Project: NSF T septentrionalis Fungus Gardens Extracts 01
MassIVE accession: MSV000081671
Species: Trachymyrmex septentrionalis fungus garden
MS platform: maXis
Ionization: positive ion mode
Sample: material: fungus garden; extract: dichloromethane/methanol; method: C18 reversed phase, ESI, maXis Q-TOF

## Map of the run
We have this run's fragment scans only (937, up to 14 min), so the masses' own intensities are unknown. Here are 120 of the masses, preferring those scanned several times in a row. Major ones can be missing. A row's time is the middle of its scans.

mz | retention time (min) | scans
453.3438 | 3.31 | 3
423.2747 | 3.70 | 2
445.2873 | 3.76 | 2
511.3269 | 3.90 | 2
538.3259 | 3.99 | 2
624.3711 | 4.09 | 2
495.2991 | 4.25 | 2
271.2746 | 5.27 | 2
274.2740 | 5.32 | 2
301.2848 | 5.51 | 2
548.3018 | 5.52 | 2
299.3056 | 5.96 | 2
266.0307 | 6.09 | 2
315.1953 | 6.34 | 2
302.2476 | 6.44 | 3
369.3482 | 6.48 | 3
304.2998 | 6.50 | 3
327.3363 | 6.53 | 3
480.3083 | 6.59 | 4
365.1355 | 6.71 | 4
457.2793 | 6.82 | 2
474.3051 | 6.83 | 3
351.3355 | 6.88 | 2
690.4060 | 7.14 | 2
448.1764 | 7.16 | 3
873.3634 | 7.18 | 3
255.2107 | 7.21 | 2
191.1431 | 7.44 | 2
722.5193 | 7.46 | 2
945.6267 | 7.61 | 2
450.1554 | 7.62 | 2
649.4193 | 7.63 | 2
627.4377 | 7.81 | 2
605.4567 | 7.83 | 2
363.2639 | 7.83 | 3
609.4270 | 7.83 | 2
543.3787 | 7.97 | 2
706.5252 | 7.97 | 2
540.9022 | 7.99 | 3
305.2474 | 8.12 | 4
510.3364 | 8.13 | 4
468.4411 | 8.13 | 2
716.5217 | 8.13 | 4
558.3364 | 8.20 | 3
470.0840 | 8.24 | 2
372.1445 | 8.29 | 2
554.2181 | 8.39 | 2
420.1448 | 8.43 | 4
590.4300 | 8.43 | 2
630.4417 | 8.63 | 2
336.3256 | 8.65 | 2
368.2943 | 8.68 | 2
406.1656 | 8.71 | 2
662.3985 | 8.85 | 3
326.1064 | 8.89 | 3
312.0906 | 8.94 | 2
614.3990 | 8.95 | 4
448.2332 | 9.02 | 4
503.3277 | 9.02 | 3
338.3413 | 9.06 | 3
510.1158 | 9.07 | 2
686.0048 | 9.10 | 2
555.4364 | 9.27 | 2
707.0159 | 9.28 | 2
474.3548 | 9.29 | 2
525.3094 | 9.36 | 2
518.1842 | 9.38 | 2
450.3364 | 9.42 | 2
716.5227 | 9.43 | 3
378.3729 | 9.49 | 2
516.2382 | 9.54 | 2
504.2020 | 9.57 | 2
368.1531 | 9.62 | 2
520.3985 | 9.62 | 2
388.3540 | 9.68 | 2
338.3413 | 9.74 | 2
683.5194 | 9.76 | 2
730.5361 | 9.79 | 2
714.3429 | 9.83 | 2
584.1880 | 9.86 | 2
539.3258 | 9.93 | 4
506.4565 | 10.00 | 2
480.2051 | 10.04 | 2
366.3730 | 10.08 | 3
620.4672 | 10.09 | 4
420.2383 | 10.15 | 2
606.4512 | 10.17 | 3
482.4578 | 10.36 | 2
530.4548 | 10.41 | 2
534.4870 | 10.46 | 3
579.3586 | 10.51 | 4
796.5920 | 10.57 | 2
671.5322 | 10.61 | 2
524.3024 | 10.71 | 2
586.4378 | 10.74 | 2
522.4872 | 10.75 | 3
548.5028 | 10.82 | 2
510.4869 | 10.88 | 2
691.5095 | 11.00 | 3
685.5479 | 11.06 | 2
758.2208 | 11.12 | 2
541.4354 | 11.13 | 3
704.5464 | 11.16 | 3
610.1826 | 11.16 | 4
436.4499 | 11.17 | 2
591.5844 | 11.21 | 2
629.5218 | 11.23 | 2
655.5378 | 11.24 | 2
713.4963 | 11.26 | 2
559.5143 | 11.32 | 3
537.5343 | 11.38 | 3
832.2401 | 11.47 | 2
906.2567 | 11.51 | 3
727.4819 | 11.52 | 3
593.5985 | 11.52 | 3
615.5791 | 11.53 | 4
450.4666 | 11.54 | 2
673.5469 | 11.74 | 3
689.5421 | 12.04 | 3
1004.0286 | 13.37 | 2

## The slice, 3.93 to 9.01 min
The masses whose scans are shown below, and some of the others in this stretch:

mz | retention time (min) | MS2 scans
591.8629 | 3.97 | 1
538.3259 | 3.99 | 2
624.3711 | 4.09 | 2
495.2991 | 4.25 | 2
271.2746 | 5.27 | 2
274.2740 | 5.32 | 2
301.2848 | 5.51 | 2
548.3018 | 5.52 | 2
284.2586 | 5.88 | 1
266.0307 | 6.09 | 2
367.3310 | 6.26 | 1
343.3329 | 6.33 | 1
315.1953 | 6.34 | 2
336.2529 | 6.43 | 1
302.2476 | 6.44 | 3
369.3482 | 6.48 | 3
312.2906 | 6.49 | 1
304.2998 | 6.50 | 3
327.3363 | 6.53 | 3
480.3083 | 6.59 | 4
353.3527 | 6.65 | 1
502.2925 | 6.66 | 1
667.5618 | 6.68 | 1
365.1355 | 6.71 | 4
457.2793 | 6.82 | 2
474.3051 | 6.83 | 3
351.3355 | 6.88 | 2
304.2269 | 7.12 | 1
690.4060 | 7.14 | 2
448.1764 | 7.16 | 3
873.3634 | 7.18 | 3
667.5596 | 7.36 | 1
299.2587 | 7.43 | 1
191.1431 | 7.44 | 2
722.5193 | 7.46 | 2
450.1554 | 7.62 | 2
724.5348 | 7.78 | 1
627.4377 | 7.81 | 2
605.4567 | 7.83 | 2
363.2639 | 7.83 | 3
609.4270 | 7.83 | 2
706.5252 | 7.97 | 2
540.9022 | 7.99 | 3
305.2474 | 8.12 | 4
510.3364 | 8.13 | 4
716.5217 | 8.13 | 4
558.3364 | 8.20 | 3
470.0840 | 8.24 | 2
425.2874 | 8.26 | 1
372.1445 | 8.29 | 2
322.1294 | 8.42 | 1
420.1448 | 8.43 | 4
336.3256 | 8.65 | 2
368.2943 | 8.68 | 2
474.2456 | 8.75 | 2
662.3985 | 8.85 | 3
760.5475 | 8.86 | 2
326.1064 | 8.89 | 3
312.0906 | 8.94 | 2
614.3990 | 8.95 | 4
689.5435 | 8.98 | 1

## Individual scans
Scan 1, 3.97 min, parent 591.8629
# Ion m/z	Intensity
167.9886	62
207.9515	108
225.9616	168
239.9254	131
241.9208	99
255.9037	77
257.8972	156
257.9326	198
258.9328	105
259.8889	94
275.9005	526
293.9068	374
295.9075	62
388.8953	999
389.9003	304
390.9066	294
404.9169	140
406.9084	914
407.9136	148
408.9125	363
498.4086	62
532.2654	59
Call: Likely inorganic or metal-containing ion. Confidence 0.65.

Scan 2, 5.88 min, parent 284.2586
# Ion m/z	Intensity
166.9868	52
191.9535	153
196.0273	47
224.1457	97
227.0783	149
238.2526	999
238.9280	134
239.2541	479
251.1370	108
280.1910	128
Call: Tentative composition C17H34NO2+. This scan alone may not settle the call. Much of the strong signal is not assigned to this ion.

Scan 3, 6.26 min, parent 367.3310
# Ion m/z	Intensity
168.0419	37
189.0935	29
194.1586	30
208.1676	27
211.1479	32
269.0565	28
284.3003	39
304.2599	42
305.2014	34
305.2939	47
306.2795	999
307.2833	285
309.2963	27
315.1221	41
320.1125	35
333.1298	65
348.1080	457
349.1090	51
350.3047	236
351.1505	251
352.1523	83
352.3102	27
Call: Tentative composition C22H43N2O2+. Confidence 0.87.
Possible structures (probability): N-[2-(2-hydroxyethylamino)ethyl]octadeca-9,12-dienamide, CCCCCC=CCC=CCCCCCCCC(=O)NCCNCCO as [M+H]+, p=0.11 | CCCCCCC(O)CC=CCCCCCCCC(=O)NCCNCCO as [M+H-H2O]+, p=0.09 | other, p=0.80
Fragment ions: m/z 305.2939 C20H37N2+ | m/z 306.2795 C20H36NO+ | m/z 350.3047 C22H40NO2+

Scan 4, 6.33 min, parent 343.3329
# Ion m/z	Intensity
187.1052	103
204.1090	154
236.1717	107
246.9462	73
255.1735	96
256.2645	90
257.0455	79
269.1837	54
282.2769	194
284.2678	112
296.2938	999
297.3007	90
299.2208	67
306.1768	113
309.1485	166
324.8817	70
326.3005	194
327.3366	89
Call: Tentative composition C20H43N2O2+. This scan alone may not settle the call.

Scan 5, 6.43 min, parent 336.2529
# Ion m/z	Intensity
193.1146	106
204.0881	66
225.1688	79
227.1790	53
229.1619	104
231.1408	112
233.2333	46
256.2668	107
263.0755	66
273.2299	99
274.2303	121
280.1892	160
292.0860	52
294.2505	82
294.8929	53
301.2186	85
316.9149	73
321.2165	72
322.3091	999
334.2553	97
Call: Tentative composition C20H34NO3+. Much of the strong signal is not assigned to this ion.

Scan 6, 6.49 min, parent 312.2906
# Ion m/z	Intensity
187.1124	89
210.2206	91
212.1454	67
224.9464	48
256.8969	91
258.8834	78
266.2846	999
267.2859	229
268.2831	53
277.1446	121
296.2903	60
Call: Tentative composition C19H38NO2+. Confidence 0.58.
Fragment ions: m/z 210.2206 C14H28N+ | m/z 266.2846 C18H36N+

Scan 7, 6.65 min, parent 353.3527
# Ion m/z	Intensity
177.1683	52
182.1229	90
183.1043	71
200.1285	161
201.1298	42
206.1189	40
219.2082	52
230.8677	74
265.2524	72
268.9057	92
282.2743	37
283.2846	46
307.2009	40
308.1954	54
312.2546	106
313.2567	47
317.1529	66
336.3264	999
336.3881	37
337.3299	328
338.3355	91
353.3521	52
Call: Probably FA 18:1 amide of putrescine, C22H44N2O, as [M+H]+. Confidence 0.74.
Fragment ions: m/z 265.2524 C18H33O+ | m/z 336.3264 C22H42NO+ | m/z 353.3521 C22H45N2O+ (precursor)

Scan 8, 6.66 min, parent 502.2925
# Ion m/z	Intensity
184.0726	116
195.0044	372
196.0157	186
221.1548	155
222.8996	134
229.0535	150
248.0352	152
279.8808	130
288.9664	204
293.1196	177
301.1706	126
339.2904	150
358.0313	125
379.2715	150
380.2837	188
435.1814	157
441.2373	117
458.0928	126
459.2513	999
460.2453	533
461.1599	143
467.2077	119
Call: Tentative composition C23H46NNaO7P+. This scan alone may not settle the call.

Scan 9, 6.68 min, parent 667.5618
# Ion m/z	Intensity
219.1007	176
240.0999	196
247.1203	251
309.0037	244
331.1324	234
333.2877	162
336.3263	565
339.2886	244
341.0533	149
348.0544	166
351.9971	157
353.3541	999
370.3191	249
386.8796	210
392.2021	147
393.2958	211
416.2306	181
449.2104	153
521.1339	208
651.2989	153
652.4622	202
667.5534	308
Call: Tentative composition C39H75N2O6+. This scan alone may not settle the call.

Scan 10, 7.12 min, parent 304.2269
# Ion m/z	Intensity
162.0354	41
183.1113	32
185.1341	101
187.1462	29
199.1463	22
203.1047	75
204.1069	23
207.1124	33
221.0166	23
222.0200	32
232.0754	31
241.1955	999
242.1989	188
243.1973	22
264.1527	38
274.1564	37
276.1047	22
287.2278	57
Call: Tentative composition C19H30NO2+. This scan alone may not settle the call. Confidence 0.88.
Fragment ions: m/z 241.1955 C18H25+

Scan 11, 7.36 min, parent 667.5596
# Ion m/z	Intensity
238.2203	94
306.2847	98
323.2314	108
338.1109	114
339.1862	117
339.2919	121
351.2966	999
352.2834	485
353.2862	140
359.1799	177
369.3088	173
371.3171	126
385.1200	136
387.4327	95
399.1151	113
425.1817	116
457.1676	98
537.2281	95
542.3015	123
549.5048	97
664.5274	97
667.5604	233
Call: Tentative composition C39H75N2O6+. This scan alone may not settle the call.

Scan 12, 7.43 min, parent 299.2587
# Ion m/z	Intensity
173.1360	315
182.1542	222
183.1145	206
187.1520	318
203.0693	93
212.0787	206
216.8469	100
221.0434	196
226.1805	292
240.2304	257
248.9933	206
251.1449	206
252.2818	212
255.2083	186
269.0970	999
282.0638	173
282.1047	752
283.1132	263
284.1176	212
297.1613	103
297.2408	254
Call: Tentative composition C18H35O3+. Possibly formed in the source.

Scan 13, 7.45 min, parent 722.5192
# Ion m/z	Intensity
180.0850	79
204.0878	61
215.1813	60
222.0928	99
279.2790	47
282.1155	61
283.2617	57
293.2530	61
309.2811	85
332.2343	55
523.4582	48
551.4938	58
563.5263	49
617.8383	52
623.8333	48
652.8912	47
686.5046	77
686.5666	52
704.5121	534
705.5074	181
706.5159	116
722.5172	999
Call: Tentative composition C41H72NO9+. This scan alone may not settle the call.

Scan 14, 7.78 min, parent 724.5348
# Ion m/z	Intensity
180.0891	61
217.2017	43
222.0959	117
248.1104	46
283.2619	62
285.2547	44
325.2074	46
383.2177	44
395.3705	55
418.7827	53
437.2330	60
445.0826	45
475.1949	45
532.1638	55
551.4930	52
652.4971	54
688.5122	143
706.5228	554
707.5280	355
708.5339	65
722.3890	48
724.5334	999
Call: Precursor loses H2O to 706.5228, 2 H2O to 688.5122.

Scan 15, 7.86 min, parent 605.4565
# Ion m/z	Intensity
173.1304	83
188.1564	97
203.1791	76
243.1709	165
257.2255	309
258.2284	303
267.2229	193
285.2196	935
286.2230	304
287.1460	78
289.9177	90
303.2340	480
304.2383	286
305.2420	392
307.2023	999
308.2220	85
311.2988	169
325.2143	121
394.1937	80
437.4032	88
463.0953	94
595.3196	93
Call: Tentative composition C40H61O4+. Another ion of the same compound would help confirm this. Much of the strong signal is not assigned to this ion.

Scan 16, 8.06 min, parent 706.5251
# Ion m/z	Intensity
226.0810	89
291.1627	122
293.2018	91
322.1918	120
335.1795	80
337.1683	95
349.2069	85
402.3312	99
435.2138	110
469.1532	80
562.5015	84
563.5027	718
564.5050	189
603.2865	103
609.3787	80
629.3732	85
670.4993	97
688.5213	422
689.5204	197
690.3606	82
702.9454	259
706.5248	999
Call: Tentative composition C41H72NO8+.

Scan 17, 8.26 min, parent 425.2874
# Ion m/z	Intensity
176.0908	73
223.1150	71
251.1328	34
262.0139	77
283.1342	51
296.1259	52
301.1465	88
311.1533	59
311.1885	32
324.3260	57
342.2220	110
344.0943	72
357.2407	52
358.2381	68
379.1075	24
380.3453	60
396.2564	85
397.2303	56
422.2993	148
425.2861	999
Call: Tentative composition C22H42NaO6+. Another ion of the same compound would help confirm this.

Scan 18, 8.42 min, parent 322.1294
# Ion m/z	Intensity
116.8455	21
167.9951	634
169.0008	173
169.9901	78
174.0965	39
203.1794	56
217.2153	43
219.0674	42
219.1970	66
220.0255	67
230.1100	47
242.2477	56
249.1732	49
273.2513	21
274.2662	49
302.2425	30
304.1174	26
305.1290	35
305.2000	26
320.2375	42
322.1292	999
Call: Ranked ion formulas (unconfirmed): C8H26N3O6P2+ 0.16.

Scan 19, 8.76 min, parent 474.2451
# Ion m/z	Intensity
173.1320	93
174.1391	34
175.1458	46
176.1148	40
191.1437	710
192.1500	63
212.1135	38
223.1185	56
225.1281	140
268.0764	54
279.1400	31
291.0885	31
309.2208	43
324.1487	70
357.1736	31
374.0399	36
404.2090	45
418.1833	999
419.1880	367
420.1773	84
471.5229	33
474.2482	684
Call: Precursor loses C4H8 to 418.1833.

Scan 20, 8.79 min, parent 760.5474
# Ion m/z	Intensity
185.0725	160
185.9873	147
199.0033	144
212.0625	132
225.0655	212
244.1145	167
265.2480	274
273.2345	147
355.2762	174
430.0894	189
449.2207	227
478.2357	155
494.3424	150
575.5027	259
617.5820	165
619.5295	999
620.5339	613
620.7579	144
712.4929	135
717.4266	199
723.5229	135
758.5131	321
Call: Ion formula C41H79NO9P+; adduct and structure open.

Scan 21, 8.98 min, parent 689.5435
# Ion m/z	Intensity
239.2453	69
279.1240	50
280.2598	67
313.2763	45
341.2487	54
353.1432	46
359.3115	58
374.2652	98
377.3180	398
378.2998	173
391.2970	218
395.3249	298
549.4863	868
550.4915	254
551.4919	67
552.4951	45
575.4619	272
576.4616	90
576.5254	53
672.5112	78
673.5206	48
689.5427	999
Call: Tentative composition C39H74N2NaO6+. Another ion of the same compound would help confirm this. Confidence 0.67.
Fragment ions: m/z 280.2598 C16H35NNaO+ | m/z 341.2487 C23H33O2+ | m/z 374.2652 C21H37NNaO3+ | m/z 378.2998 C23H40NO3+ | m/z 391.2970 C23H39N2O3+ | m/z 575.4619 C34H64NaO5+ | m/z 689.5427 C39H74N2NaO6+ (precursor)

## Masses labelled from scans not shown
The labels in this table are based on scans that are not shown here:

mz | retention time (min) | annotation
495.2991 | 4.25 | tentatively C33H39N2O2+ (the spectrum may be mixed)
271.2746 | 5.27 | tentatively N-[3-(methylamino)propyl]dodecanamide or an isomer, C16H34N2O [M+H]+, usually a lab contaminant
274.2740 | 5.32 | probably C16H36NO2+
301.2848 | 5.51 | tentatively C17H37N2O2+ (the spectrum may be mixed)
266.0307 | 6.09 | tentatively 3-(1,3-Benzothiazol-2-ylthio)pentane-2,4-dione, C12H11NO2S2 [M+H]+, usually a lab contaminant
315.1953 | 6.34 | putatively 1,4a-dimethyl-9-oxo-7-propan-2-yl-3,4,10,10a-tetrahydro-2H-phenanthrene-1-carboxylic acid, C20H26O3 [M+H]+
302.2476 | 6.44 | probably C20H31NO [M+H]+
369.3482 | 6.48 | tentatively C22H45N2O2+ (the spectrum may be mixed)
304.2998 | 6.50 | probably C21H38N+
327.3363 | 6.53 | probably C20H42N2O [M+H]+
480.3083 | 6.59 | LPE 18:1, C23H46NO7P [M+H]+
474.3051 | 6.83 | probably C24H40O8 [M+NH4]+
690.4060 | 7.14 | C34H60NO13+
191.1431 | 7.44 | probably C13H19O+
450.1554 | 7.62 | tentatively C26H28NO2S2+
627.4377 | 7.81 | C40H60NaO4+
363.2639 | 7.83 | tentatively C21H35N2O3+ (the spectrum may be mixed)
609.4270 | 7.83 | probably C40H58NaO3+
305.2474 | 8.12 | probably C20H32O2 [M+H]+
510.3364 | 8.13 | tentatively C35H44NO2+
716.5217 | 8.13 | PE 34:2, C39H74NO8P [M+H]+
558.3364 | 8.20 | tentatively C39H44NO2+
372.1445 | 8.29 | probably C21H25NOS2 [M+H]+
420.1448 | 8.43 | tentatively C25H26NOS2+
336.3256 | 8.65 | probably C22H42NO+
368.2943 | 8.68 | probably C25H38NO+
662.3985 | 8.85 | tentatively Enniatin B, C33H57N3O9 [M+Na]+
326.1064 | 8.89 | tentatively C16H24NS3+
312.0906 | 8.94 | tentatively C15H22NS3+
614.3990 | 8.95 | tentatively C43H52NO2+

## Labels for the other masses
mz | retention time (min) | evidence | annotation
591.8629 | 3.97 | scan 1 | probably an inorganic or metal-containing ion
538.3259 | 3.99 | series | likely an ethoxylated polymer, one of a series 44.026 Da apart in neutral mass
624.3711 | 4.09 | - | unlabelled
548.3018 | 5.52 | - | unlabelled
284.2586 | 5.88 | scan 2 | tentatively C17H34NO2+ (the spectrum may be mixed)
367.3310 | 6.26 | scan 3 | tentatively C22H43N2O2+
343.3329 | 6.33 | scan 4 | tentatively C20H43N2O2+
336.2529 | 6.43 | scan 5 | tentatively C20H34NO3+ (the spectrum may be mixed)
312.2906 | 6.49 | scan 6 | tentatively C19H38NO2+
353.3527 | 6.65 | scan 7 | likely FA 18:1 amide of putrescine, C22H44N2O [M+H]+
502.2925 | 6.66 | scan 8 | tentatively C23H46NNaO7P+
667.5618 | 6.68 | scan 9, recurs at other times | tentatively C39H75N2O6+ (perhaps background, or a peak's tail)
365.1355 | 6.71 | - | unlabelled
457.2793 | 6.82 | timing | probably [M+H]+ of the molecule that gives 474.3051 (C24H40O8)
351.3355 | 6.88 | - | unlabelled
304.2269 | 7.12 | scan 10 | tentatively C19H30NO2+
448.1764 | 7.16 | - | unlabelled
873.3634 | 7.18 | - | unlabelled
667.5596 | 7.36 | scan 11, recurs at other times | tentatively C39H75N2O6+ (perhaps background, or a peak's tail)
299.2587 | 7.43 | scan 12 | tentatively C18H35O3+
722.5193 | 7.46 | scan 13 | tentatively C41H72NO9+
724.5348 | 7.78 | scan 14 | unlabelled
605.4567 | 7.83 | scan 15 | tentatively C40H61O4+ (the spectrum may be mixed)
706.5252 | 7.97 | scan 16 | tentatively C41H72NO8+
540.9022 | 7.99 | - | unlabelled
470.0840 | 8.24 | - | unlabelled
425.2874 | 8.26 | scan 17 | tentatively C22H42NaO6+
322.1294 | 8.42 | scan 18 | unlabelled
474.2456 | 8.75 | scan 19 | unlabelled
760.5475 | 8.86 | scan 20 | probably C41H79NO9P+
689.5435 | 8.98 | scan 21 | tentatively C39H74N2NaO6+

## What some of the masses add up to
- At 6.83 min, 2 masses probably come from one molecule, C24H40O8: 474.3051 [M+NH4]+ and 457.2793 [M+H]+.